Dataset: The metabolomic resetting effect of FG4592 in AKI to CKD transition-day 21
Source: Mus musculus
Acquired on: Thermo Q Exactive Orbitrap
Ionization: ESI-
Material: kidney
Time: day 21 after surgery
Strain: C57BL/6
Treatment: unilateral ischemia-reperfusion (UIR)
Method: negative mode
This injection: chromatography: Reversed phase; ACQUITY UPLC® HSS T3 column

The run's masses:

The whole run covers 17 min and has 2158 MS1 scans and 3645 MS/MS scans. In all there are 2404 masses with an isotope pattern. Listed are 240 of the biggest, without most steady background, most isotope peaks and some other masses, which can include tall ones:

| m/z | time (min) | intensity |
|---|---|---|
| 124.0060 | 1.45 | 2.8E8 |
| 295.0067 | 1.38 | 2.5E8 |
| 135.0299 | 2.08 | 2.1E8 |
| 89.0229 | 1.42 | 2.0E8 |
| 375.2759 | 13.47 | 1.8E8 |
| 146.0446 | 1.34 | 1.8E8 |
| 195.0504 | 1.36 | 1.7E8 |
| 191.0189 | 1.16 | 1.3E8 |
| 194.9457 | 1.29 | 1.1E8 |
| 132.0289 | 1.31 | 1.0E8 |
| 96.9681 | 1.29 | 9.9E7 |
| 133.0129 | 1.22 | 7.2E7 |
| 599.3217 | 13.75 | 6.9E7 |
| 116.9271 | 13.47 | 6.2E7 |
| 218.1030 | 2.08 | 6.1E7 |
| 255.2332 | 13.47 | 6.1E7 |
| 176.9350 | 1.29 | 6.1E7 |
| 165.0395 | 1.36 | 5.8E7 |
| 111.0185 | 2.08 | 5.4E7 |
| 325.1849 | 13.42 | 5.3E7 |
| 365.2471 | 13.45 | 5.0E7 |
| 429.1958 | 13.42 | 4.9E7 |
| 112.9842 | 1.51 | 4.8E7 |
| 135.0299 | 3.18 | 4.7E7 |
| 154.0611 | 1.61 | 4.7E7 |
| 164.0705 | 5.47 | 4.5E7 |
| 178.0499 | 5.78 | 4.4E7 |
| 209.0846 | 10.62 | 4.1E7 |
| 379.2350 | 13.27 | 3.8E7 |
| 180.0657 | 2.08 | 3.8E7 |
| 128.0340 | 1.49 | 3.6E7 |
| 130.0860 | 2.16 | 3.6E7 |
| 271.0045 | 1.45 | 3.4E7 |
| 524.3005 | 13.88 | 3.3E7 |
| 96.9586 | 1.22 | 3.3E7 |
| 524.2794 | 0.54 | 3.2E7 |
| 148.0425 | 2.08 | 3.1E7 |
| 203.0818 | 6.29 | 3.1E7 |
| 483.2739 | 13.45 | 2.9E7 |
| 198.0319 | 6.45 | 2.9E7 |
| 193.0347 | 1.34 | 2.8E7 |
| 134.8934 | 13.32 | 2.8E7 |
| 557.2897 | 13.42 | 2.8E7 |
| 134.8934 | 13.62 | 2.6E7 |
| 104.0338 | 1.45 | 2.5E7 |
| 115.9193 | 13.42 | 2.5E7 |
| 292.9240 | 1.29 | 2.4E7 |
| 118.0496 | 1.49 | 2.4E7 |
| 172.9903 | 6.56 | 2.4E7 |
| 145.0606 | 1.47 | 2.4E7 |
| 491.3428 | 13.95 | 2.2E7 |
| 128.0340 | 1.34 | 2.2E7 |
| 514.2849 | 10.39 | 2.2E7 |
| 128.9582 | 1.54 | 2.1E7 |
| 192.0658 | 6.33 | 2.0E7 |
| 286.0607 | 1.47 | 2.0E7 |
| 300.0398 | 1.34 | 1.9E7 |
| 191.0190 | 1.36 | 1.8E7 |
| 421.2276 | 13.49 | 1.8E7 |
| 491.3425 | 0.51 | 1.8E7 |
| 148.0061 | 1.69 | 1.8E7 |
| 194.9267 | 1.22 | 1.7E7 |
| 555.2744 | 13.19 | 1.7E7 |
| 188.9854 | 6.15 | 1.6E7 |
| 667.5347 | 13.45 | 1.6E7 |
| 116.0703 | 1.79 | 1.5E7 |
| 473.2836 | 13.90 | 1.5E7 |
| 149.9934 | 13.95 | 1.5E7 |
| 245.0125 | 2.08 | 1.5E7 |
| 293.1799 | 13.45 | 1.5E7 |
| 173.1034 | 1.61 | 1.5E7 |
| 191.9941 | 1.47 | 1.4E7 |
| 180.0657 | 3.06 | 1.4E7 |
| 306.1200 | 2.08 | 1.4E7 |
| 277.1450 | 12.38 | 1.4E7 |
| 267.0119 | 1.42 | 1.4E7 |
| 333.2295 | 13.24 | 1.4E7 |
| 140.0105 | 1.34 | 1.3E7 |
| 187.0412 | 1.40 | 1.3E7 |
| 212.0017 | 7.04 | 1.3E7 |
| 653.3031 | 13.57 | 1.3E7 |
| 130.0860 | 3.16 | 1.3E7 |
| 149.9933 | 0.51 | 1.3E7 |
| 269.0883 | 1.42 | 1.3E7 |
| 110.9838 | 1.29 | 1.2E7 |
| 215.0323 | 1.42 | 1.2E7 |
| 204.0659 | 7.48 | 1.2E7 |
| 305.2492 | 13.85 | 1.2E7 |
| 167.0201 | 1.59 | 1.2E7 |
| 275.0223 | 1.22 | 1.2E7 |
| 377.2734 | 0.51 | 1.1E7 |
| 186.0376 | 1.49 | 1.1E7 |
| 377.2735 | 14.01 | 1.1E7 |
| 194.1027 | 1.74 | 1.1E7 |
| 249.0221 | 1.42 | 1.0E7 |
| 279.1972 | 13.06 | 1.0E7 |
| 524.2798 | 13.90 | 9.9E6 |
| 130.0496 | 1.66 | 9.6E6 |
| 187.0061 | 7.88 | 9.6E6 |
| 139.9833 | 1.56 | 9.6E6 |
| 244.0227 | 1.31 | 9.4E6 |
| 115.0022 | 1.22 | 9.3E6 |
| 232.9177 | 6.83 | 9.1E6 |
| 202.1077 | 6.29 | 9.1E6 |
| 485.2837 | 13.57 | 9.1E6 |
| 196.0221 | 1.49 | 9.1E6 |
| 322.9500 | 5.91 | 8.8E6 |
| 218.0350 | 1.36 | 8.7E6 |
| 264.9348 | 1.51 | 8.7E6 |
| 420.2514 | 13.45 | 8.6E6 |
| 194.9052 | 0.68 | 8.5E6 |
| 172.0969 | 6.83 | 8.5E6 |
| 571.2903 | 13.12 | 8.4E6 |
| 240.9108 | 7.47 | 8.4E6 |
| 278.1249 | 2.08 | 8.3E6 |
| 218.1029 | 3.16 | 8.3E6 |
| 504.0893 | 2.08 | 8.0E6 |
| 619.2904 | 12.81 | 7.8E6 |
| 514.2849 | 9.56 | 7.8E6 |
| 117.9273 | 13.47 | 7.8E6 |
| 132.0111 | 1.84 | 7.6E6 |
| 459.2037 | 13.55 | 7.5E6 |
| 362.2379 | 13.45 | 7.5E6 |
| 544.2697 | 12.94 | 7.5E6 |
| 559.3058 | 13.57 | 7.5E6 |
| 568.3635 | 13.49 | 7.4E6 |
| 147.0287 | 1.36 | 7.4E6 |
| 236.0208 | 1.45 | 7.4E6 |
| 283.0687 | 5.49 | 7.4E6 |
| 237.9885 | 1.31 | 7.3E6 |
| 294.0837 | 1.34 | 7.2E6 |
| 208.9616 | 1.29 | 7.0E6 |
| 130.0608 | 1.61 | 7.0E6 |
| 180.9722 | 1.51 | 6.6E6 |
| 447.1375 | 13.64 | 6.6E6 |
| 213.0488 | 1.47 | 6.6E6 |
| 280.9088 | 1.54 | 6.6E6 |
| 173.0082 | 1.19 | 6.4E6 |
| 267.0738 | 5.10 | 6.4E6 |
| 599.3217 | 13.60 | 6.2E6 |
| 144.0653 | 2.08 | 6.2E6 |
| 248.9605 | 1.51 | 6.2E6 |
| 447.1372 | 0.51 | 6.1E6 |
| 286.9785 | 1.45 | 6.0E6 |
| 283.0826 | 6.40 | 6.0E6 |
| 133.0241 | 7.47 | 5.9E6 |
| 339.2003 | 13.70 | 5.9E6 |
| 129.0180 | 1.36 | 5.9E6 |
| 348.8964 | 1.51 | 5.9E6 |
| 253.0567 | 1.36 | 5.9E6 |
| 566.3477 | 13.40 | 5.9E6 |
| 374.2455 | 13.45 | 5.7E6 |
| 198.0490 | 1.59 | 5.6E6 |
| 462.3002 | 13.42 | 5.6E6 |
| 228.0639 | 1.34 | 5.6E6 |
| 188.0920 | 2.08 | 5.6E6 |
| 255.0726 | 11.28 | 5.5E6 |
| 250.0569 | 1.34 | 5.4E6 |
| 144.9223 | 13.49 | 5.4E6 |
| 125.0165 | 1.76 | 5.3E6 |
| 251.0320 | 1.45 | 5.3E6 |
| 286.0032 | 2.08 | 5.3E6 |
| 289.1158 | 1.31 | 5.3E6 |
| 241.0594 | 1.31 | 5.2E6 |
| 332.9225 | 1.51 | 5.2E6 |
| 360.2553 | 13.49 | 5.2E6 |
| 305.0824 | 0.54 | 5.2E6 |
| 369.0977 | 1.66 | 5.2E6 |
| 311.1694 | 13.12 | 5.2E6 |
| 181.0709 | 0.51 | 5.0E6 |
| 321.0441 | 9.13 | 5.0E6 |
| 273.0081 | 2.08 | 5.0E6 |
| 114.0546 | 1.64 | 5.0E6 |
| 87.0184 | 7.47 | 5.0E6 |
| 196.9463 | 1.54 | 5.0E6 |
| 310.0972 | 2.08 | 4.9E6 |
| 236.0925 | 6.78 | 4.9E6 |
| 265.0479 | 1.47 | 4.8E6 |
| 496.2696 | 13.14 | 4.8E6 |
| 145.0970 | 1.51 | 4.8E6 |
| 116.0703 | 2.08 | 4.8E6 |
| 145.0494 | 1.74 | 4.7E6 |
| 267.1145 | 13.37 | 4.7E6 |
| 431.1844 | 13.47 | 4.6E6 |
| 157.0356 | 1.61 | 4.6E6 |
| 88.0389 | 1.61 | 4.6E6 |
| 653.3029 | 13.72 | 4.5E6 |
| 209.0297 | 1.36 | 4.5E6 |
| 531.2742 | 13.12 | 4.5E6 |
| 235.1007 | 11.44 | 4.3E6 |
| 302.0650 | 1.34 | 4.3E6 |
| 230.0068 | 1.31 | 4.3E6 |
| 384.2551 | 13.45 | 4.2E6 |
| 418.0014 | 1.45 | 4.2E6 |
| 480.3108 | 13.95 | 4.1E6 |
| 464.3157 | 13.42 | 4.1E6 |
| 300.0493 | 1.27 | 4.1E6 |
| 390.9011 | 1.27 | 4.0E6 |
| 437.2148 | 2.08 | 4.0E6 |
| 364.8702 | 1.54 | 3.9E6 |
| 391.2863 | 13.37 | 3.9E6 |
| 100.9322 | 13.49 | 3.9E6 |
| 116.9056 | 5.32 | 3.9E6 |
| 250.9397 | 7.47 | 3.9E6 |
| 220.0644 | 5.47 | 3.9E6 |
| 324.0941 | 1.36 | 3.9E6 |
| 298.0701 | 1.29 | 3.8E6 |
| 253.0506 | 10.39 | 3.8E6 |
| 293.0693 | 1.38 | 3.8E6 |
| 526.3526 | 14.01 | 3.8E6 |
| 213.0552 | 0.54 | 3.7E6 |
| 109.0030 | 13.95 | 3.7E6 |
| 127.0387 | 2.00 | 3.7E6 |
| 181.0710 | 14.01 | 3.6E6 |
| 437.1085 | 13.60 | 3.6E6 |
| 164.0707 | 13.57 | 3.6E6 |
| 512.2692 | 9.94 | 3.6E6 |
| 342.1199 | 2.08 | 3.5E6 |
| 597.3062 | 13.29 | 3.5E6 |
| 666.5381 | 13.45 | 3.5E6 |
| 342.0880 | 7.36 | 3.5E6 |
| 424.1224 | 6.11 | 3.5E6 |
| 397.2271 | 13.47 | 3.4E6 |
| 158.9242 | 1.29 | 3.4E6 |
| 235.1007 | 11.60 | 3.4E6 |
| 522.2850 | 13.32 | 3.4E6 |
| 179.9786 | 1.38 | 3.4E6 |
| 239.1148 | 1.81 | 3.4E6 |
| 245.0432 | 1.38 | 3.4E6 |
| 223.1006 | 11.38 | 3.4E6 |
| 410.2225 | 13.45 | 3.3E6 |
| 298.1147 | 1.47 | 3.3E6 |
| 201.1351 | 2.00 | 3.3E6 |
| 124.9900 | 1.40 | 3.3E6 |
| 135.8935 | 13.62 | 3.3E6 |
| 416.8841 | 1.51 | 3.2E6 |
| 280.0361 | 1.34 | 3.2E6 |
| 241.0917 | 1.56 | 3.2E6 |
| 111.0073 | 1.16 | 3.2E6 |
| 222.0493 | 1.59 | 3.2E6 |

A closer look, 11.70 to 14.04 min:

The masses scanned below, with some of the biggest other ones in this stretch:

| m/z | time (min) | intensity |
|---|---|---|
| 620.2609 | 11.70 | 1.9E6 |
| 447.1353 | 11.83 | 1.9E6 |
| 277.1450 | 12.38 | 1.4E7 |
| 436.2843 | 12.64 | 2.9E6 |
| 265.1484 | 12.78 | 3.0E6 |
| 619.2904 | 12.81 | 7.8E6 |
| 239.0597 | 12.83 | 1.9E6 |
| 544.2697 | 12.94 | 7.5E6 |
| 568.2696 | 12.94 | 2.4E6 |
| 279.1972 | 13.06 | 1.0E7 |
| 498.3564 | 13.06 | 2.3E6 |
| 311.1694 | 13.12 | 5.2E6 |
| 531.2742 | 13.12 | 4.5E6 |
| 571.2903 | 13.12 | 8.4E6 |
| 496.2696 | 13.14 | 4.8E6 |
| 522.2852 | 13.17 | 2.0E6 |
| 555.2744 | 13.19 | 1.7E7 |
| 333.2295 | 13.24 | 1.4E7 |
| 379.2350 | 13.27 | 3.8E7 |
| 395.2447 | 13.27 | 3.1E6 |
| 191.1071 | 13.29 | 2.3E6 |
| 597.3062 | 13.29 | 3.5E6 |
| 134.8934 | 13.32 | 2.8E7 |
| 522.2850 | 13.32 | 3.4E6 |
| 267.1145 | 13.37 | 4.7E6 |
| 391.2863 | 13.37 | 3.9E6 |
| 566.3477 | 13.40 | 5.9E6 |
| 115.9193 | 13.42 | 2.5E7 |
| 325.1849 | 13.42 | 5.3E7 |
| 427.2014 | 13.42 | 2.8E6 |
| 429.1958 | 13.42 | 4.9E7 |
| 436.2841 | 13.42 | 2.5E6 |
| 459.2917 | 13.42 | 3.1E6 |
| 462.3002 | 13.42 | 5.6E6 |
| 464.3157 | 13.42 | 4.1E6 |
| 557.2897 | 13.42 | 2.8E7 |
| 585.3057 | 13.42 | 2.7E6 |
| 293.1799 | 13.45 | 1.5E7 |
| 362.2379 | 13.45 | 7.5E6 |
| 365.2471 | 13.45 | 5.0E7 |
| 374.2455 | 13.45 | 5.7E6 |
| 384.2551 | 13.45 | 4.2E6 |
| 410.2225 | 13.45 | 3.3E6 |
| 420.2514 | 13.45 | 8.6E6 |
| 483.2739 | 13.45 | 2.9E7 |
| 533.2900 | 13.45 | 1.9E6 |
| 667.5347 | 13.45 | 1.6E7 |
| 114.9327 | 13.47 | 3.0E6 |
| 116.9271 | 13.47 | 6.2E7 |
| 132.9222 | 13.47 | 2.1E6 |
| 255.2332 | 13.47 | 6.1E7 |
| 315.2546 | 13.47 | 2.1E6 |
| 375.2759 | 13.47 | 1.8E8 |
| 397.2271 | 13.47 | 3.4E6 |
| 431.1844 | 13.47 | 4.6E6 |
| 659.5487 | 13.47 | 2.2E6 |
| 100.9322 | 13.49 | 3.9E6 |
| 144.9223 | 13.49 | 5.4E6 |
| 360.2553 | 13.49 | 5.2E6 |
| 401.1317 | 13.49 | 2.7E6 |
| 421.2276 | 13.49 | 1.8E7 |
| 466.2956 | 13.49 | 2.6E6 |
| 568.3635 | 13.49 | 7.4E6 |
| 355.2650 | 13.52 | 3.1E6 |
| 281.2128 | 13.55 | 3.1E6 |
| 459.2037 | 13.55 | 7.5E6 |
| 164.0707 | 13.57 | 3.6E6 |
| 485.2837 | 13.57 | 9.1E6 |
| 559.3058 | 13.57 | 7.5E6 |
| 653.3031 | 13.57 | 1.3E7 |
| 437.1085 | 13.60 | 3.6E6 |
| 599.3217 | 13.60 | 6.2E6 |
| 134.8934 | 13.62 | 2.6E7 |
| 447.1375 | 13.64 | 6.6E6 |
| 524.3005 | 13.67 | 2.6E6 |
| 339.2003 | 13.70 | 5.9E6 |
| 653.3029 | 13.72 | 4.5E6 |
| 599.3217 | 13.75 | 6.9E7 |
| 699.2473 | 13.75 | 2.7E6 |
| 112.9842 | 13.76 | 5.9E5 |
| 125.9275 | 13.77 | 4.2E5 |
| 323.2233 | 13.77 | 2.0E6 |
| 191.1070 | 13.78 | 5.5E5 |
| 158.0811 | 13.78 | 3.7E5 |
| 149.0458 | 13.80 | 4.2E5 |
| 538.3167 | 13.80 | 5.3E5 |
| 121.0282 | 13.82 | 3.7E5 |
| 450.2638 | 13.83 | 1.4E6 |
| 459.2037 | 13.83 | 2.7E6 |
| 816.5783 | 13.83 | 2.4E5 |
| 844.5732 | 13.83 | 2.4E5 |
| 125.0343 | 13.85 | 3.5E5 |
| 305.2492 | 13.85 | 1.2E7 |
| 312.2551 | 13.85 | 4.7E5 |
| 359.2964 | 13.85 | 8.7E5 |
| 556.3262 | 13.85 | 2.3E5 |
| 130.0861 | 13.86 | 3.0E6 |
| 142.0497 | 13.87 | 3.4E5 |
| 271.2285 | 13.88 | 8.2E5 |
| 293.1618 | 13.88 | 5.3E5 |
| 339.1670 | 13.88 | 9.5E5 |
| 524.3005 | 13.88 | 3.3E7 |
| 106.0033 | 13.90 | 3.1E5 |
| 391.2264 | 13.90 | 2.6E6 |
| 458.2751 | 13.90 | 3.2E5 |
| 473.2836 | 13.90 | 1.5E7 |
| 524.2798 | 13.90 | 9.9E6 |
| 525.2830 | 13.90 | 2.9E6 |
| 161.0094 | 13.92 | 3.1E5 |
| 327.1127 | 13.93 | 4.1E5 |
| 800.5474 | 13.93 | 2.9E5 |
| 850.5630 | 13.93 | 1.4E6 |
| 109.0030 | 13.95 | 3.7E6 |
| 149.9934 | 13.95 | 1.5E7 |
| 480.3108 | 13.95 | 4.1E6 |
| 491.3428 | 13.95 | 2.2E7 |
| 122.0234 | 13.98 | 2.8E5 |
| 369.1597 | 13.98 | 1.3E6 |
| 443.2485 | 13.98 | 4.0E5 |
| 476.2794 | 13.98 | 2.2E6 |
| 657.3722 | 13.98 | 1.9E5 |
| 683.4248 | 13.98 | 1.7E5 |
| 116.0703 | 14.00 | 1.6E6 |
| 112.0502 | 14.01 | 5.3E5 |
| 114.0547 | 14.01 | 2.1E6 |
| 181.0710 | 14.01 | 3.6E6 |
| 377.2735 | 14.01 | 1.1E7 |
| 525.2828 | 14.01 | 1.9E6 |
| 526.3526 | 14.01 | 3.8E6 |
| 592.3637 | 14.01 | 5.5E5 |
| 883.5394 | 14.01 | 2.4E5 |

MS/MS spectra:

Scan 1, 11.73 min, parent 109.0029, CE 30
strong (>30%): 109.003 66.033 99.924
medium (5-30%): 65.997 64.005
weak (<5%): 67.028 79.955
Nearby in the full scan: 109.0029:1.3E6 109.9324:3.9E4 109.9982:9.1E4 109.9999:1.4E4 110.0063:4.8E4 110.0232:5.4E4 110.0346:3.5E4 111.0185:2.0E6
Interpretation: Precursor loses HNCO to 65.997. No confident formula. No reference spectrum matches.

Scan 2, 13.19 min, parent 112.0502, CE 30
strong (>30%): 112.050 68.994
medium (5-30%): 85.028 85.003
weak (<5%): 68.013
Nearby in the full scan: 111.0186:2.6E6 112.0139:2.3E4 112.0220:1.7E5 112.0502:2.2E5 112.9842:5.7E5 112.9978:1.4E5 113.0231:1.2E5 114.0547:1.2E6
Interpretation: Tentative composition C4H6N3O-.

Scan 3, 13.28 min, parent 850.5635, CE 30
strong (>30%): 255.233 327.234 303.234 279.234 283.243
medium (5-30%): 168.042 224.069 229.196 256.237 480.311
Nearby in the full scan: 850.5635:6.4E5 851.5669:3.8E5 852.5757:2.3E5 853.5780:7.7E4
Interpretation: The ion is C47H81NO10P-. Estimated probability 0.96. Class: Glycerophospholipids. This scan alone may not settle the call.

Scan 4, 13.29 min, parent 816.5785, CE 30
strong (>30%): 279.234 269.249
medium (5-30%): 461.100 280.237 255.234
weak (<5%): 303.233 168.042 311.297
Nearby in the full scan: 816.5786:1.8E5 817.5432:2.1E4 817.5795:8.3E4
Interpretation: Tentative composition C44H83NO10P-. Estimated probability 0.53.

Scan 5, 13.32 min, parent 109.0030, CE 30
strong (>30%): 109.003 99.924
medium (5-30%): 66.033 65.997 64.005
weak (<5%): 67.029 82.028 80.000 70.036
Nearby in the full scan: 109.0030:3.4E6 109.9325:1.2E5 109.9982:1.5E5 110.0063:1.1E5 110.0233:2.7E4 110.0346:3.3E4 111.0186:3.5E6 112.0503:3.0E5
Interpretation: Precursor loses HNCO to 65.997. No confident formula. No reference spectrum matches.

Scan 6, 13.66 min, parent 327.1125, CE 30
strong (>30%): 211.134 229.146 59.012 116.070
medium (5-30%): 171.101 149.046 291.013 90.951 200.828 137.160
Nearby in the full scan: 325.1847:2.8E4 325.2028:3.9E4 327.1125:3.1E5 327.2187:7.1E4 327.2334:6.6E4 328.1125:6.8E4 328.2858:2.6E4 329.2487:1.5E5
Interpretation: Fragments with one fitting formula: 116.070 C5H10NO2-, 59.012 C2H3O2-. No confident formula. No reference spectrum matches.

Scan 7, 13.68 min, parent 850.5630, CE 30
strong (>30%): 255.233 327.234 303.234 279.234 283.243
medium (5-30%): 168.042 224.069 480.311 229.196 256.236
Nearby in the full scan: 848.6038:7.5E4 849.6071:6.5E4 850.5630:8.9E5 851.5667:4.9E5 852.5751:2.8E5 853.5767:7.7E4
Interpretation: Probably PC 38:6, C46H80NO8P, as [M+HCOO]-. This scan alone may not settle the call. Estimated probability 0.87.

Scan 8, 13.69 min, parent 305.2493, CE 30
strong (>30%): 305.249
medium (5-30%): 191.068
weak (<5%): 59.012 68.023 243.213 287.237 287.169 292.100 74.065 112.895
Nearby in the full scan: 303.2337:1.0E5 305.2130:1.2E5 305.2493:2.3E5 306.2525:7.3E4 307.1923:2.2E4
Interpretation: Precursor loses H2O to 287.237. Tentative composition C20H33O2-. Possibly formed in the source.

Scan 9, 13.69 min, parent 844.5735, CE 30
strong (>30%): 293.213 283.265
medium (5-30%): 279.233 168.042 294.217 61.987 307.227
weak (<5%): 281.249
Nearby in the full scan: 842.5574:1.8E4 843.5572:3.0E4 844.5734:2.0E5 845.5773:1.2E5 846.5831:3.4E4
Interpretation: C45H83NO11P-; most likely C44H82NO9P as [M+HCOO]-. No structure assigned. Estimated probability 0.82.

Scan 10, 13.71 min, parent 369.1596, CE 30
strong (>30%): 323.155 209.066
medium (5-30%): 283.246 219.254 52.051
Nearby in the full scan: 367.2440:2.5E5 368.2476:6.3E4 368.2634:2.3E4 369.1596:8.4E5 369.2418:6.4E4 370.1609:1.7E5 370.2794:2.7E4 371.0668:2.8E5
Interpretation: Precursor loses CH2O2 to 323.155. Tentative formulas, best first: C16H25N4O4S- 0.09. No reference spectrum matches.

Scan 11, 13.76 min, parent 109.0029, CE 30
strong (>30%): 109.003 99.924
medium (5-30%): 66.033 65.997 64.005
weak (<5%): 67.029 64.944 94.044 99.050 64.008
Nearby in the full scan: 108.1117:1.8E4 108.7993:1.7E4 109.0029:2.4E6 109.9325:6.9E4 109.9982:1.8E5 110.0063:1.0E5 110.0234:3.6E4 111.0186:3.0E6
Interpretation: Precursor loses HNCO to 65.997. No confident formula. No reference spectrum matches.

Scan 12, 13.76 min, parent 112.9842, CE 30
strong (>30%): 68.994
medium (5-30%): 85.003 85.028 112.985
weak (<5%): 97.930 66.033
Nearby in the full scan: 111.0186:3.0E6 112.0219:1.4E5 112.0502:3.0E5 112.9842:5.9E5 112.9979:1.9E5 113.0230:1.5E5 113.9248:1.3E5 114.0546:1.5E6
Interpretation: Precursor loses CO2 to 68.994. Likely Trifluoroacetic acid, O=C(O)C(F)(F)F (C2HF3O2, [M-H]-). This scan alone may not settle the call. Estimated probability 0.77.
Possible structures for C2HF3O2 [M-H]- (probability):
  Trifluoroacetic acid, O=C(O)C(F)(F)F 0.77
  none of these 0.23

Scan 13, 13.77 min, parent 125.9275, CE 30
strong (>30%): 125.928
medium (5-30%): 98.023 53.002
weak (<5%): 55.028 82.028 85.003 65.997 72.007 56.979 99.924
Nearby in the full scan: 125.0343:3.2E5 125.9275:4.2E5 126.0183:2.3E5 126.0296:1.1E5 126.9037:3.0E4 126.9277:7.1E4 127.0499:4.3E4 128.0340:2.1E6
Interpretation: No confident formula. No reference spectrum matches.

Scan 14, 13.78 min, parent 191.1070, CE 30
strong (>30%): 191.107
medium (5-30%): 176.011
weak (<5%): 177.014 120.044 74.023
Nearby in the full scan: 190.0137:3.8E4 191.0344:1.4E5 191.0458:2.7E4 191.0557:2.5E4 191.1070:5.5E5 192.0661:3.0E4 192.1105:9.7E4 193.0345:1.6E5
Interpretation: Tentative composition C12H15O2-.

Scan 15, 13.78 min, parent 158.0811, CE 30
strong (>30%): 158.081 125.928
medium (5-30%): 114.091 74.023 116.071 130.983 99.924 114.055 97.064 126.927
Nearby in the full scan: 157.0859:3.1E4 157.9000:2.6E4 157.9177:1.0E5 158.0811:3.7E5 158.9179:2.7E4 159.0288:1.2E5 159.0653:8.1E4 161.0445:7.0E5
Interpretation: Precursor loses C2H2O to 116.071, CO2 to 114.091. Tentative composition C7H12NO3-.

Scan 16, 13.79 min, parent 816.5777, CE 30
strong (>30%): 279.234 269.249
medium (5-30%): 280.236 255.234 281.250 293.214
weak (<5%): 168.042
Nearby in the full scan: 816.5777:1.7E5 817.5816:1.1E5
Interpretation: Tentative composition C44H83NO10P-. Estimated probability 0.53.

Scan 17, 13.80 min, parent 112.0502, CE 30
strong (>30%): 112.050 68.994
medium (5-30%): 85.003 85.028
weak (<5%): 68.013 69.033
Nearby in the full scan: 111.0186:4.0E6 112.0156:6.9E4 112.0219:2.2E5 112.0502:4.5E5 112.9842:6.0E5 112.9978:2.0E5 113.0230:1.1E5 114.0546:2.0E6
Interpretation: Tentative composition C4H6N3O-.

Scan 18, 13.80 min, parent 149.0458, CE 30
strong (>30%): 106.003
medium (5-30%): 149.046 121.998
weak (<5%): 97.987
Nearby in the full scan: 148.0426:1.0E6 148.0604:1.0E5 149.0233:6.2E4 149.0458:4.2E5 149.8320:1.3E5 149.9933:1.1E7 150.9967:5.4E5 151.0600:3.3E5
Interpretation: The ion is C5H9O5-. Another ion of the same compound would help confirm this. Some main peaks are unassigned, so the spectrum may be mixed.

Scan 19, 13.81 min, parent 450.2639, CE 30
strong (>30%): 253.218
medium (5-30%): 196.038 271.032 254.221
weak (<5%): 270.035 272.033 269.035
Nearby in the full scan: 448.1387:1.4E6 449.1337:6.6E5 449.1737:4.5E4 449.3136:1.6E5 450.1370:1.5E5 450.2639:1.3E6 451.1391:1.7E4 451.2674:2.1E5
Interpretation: Tentative formulas, best first: C28H36NO4- 0.61; C21H41NO7P- 0.19. The first would be C28H37NO4 as [M-H]-. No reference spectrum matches.

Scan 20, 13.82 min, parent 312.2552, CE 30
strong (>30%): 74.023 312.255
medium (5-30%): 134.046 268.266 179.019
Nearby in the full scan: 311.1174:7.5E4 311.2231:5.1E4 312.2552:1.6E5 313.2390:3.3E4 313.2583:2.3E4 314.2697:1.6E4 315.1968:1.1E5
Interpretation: Fragments with one fitting formula: 74.023 C2H4NO2-. Commonly read as 74.023 (glycinate), though other structures fit. Tentative formulas, best first: C18H34NO3- 0.62. The first would be C18H35NO3 as [M-H]-. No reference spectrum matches.

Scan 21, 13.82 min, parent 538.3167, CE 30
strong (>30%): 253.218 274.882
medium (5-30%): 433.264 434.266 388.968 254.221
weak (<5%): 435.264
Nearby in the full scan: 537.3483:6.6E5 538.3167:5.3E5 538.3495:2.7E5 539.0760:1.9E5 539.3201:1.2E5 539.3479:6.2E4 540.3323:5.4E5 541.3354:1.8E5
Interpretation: Tentative composition C25H49NO9P-. Another ion of the same compound would help confirm this. Estimated probability 0.75.

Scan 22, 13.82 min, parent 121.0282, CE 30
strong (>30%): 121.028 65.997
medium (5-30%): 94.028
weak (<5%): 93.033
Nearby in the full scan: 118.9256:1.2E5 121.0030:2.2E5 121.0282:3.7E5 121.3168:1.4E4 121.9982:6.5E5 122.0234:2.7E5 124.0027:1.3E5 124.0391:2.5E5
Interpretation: Precursor loses CO to 93.033. Tentative composition C7H5O2-.

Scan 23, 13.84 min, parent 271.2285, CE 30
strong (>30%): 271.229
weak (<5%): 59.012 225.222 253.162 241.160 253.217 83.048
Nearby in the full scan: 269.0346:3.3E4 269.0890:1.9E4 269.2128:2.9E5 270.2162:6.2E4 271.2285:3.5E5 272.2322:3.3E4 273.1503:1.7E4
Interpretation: The ion is C16H31O3-. Possibly formed in the source. Estimated probability 0.94.

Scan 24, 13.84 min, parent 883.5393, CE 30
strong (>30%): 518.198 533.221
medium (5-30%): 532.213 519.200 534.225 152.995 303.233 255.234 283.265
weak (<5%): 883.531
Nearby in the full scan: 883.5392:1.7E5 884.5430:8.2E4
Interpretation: Tentative composition C55H71N4O6-. Estimated probability 0.50. Class: Tetrapyrroles and derivatives.

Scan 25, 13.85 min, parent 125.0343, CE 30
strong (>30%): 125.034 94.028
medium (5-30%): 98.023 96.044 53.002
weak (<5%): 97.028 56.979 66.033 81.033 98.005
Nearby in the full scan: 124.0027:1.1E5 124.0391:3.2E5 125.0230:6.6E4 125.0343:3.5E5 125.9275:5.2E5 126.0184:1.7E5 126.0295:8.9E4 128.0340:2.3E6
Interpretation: Precursor loses HCN to 98.023. C5H5N2O2-; most likely C5H6N2O2 as [M-H]-. No structure assigned.

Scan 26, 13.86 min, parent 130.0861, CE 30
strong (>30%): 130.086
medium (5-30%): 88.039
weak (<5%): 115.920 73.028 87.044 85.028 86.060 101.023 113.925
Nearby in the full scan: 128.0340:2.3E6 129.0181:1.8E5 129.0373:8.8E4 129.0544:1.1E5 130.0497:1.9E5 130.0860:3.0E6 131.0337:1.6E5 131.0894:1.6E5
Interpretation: Precursor loses C3H6 to 88.039, C2H7N to 85.028. C6H12NO2-; most likely C6H13NO2 as [M-H]-. No structure assigned. Estimated probability 0.81.

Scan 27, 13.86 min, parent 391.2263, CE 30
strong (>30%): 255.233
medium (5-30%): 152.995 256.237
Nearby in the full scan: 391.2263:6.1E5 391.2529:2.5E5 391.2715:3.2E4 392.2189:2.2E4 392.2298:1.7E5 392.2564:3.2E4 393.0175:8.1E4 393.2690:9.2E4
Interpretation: C19H36O6P-; most likely C19H37O6P as [M-H]-. No structure assigned. Estimated probability 0.83. Class: Glycerophospholipids.
Possible structures for C19H37O6P [M-H]- (probability):
  CPA(16:0/0:0), CCCCCCCCCCCCCCCC(=O)OCC1COP(=O)(O)O1 0.48
  none of these 0.52

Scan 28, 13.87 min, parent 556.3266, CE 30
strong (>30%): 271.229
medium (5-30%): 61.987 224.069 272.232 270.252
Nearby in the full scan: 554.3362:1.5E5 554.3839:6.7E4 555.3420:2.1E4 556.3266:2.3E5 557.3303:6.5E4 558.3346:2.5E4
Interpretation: The ion is C25H51NO10P-. Estimated probability 0.96. Class: Glycerophospholipids.

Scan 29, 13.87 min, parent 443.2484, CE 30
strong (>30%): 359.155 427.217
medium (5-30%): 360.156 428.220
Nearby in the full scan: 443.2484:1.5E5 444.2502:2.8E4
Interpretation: Tentative formulas, best first: C32H31N2- 0.18. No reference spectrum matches.

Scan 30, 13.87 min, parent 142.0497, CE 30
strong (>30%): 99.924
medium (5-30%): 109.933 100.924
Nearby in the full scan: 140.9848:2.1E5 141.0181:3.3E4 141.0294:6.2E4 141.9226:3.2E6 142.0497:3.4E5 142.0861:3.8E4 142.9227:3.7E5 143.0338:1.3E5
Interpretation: Likely inorganic or metal-containing ion. Estimated probability 0.80. The spectrum may be mixed.

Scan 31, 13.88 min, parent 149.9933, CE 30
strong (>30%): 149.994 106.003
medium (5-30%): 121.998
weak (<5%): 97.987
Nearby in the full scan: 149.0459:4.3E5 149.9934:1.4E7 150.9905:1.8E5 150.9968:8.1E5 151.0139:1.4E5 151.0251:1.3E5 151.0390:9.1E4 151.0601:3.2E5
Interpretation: Precursor loses CO to 121.998, CO2 to 106.003. C5N3O3-; most likely C5HN3O3 as [M-H]-. No structure assigned. Estimated probability 0.86.
Possible structures for C5HN3O3 [M-H]- (probability):
  [1,3]oxazolo[5,4-d]pyrimidine-2,5-dione, O=C1N=CC2=NC(=O)OC2=N1 0.06
  [1,2]oxazolo[3,4-d]pyridazine-3,7-dione, O=C1N=NC=C2C(=O)ON=C12 0.05
  none of these 0.89

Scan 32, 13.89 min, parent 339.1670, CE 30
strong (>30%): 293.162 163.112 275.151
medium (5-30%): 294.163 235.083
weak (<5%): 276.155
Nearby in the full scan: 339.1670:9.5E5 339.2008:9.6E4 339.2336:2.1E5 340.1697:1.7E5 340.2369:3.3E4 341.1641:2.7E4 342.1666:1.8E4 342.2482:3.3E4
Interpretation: Precursor loses CH2O2 to 293.162, CH2O2 + H2O to 275.151. Tentative formulas, best first: C20H23N2O3- 0.42. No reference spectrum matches.

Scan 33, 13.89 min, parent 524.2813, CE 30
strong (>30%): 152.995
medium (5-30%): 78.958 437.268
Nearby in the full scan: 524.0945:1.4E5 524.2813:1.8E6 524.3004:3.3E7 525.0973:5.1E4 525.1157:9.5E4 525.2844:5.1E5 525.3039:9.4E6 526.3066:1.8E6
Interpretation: C27H43NO7P-; most likely C27H44NO7P as [M-H]-. No structure assigned. Estimated probability 0.85. Class: Glycerophospholipids. The spectrum may be mixed.

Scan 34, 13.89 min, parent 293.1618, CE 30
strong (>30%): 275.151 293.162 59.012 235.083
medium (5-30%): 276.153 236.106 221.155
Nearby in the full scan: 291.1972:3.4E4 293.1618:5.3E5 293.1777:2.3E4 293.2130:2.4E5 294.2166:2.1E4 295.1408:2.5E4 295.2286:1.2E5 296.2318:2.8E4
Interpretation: Precursor loses H2O to 275.151. Fragments with one fitting formula: 59.012 C2H3O2-. Tentative formulas, best first: C14H21N4O3- 0.34. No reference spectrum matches.

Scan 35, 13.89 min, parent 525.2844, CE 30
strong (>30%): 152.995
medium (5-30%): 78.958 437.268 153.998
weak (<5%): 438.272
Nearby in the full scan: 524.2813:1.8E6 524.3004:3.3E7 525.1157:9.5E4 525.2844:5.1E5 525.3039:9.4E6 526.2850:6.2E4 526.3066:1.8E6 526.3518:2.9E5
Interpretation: C27H43NO7P-; most likely C27H44NO7P as [M-H]-. No structure assigned. Estimated probability 0.76. Class: Glycerophospholipids. The selected precursor is its M+1 isotope peak. The spectrum may be mixed.

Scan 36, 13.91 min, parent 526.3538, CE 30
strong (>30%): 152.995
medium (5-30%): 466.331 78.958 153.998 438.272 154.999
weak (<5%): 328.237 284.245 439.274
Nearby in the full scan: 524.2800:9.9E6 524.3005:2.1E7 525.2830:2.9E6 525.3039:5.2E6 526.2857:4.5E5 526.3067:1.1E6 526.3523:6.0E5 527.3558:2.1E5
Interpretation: C25H53NO8P-; most likely C24H52NO6P as [M+HCOO]-. No structure assigned. Estimated probability 0.91. Class: Glycerophospholipids. This scan alone may not settle the call. The spectrum may be mixed.

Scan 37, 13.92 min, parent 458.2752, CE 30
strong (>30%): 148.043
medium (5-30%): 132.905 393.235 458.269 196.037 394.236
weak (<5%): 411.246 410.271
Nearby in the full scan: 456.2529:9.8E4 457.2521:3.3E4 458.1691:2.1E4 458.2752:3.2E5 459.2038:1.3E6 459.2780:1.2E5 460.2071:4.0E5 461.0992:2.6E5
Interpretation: C27H40NO3S-; most likely C27H41NO3S as [M-H]-. No structure assigned. Estimated probability 0.78. Class: Carboxylic acids and derivatives. This scan alone may not settle the call.

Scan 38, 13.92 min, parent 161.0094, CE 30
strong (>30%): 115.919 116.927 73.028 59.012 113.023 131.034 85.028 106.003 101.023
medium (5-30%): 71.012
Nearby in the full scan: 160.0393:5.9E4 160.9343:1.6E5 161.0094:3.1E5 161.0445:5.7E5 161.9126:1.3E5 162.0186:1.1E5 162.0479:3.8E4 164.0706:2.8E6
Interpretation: Fragments with one fitting formula: 73.028 C3H5O2-, 71.012 C3H3O2-, 59.012 C2H3O2-. No confident formula. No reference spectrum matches. The spectrum may be mixed.

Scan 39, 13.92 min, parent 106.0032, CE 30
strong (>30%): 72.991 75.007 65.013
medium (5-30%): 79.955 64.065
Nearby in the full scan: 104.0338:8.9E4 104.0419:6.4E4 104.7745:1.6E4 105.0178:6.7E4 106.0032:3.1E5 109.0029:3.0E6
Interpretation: Comes out with scan 31, which has this ion among its fragments, so it may be a piece broken off in the ion source. From this scan alone: No confident formula. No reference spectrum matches.

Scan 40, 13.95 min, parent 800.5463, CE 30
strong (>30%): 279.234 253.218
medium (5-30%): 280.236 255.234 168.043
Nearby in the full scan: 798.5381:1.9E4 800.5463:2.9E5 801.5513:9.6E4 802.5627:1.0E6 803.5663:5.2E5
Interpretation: C43H79NO10P-; most likely C42H78NO8P as [M+HCOO]-. No structure assigned. Estimated probability 0.98. Class: Glycerophospholipids.

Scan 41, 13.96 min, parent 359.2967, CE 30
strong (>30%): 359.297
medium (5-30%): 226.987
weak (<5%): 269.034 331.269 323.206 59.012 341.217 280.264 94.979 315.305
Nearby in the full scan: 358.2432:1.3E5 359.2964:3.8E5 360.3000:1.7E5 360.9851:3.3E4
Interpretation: Precursor loses CO2 to 315.305. Fragments with one fitting formula: 59.012 C2H3O2-. No confident formula. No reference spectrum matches.

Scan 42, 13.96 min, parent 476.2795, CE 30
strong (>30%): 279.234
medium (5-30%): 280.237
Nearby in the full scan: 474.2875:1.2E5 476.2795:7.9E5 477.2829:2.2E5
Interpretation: C23H43NO7P-; most likely C23H44NO7P as [M-H]-. No structure assigned. Estimated probability 1.00. Class: Glycerophospholipids.

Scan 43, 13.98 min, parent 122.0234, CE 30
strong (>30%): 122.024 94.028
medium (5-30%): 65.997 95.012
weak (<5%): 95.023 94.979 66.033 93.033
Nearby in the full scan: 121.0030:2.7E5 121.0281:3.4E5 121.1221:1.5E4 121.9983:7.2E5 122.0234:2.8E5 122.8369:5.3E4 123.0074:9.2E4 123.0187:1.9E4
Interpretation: Precursor loses HCN to 95.012, CO to 94.028. C6H4NO2-; most likely C6H5NO2 as [M-H]-. No structure assigned. Estimated probability 0.87. The spectrum may be mixed.

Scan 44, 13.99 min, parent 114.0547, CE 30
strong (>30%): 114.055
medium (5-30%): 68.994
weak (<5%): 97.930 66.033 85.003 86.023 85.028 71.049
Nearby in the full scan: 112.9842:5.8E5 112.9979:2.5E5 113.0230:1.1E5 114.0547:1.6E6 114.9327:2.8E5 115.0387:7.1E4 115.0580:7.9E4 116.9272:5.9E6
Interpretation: Precursor loses C2H4 to 86.023, HNCO to 71.049. Tentative composition C5H8NO2-.

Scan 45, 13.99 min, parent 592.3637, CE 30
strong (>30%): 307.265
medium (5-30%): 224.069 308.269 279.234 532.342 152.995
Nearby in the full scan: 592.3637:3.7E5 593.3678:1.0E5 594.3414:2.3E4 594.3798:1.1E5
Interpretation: Tentative formulas, best first: C29H55NO9P- 0.20. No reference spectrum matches.

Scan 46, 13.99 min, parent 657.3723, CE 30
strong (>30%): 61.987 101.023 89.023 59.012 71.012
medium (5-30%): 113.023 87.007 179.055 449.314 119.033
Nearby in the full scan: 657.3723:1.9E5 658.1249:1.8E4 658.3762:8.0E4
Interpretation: Fragments with one fitting formula: 89.023 C3H5O3-, 87.007 C3H3O3-, 71.012 C3H3O2-, 59.012 C2H3O2-. Commonly read as 89.023 (lactate), though other structures fit. No confident formula. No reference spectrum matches.

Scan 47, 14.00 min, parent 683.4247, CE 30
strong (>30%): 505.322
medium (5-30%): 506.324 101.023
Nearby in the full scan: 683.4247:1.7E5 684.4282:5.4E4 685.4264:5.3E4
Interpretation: Tentative formulas, best first: C38H64ClO8- 0.18; C32H64N2O11P- 0.12. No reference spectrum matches.

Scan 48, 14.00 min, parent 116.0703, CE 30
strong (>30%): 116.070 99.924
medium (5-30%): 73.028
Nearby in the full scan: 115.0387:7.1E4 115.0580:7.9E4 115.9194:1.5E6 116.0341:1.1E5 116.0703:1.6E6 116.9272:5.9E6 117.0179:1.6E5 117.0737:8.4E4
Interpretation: The ion is C5H10NO2-. The spectrum may be mixed.

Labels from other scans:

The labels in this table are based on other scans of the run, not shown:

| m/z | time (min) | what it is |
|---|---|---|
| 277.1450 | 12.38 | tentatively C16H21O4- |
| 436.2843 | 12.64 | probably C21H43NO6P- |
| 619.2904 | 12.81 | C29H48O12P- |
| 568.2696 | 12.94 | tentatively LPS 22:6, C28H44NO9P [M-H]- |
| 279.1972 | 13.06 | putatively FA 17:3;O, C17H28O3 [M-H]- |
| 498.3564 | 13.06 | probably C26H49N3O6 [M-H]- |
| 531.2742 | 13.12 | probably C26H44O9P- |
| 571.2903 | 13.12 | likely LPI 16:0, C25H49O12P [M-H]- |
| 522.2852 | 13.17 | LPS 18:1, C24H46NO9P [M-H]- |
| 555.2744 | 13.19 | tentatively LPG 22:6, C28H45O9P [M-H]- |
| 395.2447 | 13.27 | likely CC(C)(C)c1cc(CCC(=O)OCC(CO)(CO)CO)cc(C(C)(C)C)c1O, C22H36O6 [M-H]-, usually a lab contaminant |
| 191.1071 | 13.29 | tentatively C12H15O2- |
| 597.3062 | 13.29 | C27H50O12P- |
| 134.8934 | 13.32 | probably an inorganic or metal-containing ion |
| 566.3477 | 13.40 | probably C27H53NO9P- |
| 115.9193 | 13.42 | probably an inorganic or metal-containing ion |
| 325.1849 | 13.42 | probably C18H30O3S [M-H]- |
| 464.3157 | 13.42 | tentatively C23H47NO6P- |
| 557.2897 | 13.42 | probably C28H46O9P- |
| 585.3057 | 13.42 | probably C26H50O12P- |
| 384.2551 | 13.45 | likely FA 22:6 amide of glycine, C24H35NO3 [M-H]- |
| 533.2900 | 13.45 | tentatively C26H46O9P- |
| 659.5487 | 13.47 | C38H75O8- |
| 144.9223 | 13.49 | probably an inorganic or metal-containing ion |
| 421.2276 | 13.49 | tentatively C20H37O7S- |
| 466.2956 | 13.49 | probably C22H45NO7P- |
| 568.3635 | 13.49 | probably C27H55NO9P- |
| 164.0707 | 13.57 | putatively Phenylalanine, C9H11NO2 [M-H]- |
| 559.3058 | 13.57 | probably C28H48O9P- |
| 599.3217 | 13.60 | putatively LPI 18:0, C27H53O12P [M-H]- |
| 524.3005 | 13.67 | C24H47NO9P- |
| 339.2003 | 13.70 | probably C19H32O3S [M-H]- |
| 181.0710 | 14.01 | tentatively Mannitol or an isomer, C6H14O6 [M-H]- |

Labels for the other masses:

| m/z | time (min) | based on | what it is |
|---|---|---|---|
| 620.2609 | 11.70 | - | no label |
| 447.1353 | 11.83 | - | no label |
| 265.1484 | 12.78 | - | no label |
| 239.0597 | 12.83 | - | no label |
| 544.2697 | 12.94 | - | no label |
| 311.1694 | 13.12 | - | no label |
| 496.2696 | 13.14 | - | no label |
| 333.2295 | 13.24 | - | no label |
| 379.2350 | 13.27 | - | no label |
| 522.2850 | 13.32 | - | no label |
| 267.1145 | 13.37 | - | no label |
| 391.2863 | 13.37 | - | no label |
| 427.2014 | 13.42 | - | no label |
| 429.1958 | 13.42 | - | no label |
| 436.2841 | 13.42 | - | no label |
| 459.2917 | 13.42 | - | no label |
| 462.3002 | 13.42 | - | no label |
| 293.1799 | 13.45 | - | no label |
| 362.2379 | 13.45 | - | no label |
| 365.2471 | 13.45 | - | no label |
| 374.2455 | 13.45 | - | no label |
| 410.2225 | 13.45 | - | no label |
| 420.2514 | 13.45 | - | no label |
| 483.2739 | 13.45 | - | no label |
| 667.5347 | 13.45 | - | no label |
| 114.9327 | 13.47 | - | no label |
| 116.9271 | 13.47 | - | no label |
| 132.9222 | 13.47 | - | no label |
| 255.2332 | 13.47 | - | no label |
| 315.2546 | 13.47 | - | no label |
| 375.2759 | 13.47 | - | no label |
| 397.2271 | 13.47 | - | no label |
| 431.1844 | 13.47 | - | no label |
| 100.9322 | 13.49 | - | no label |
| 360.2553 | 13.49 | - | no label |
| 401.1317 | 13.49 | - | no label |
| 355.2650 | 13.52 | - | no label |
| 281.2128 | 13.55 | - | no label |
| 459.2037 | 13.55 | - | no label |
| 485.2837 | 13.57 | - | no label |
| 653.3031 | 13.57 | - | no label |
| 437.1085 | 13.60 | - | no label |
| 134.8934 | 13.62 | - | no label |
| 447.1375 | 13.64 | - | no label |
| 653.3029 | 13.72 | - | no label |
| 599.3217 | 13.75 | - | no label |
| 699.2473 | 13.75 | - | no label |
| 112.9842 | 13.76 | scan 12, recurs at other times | likely Trifluoroacetic acid, C2HF3O2 [M-H]-, usually a lab contaminant (perhaps background, or a peak's tail) |
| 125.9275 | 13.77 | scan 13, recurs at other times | no label (perhaps background, or a peak's tail) |
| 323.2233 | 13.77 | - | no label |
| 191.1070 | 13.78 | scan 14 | tentatively C12H15O2- |
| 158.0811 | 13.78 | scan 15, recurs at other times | tentatively C7H12NO3- (perhaps background, or a peak's tail) |
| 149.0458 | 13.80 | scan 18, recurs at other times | probably C5H9O5- (the spectrum may be mixed) (perhaps background, or a peak's tail) |
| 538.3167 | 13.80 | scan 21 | tentatively C25H49NO9P- |
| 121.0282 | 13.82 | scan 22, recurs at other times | tentatively C7H5O2- (perhaps background, or a peak's tail) |
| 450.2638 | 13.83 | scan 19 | no label |
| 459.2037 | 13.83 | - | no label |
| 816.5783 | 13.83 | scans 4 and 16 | tentatively C44H83NO10P- |
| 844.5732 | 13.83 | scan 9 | probably C44H82NO9P [M+HCOO]- |
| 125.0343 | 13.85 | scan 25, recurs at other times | probably C5H6N2O2 [M-H]- (perhaps background, or a peak's tail) |
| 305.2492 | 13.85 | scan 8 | tentatively C20H33O2- |
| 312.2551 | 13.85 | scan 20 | no label |
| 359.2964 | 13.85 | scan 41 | no label |
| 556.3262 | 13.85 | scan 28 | C25H51NO10P- |
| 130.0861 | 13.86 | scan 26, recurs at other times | probably C6H13NO2 [M-H]- (perhaps background, or a peak's tail) |
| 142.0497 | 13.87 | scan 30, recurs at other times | probably an inorganic or metal-containing ion (perhaps background, or a peak's tail) |
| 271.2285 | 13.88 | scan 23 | probably C16H31O3- |
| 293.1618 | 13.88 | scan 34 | no label |
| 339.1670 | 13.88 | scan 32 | no label |
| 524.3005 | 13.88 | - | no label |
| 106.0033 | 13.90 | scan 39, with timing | probably an in-source fragment of the molecule that gives 149.9934 (C5HN3O3) |
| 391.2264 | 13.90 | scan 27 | probably C19H37O6P [M-H]- |
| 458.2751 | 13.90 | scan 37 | probably C27H41NO3S [M-H]- |
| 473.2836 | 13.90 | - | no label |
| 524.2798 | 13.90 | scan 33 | probably C27H44NO7P [M-H]- (the spectrum may be mixed) |
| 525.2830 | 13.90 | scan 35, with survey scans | probably an isotope peak of 524.2798 |
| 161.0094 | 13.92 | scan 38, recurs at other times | no label (perhaps background, or a peak's tail) |
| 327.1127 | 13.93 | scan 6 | no label |
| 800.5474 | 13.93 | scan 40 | probably C42H78NO8P [M+HCOO]- |
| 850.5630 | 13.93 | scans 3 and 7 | likely PC 38:6, C46H80NO8P [M+HCOO]- |
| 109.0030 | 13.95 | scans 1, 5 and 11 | no label |
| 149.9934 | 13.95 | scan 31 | probably C5HN3O3 [M-H]- |
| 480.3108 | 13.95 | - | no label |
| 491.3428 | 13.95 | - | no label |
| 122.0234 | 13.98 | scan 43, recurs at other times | probably C6H5NO2 [M-H]- (the spectrum may be mixed) (perhaps background, or a peak's tail) |
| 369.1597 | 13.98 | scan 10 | no label |
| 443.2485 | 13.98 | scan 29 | no label |
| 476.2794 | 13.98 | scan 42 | probably C23H44NO7P [M-H]- |
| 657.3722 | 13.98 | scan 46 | no label |
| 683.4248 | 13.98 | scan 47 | no label |
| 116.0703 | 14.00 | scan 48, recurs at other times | probably C5H10NO2- (the spectrum may be mixed) (perhaps background, or a peak's tail) |
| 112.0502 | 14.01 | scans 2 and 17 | tentatively C4H6N3O- |
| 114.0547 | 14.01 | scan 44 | tentatively C5H8NO2- |
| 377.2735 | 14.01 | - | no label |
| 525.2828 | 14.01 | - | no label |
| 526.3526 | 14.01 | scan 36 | probably C24H52NO6P [M+HCOO]- (the spectrum may be mixed) |
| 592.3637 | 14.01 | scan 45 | no label |
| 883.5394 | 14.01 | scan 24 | tentatively C55H71N4O6- |

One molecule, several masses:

- At 13.95 min, 2 masses probably come from one molecule, C5HN3O3: 149.9934 [M-H]- and 106.0033 fragment.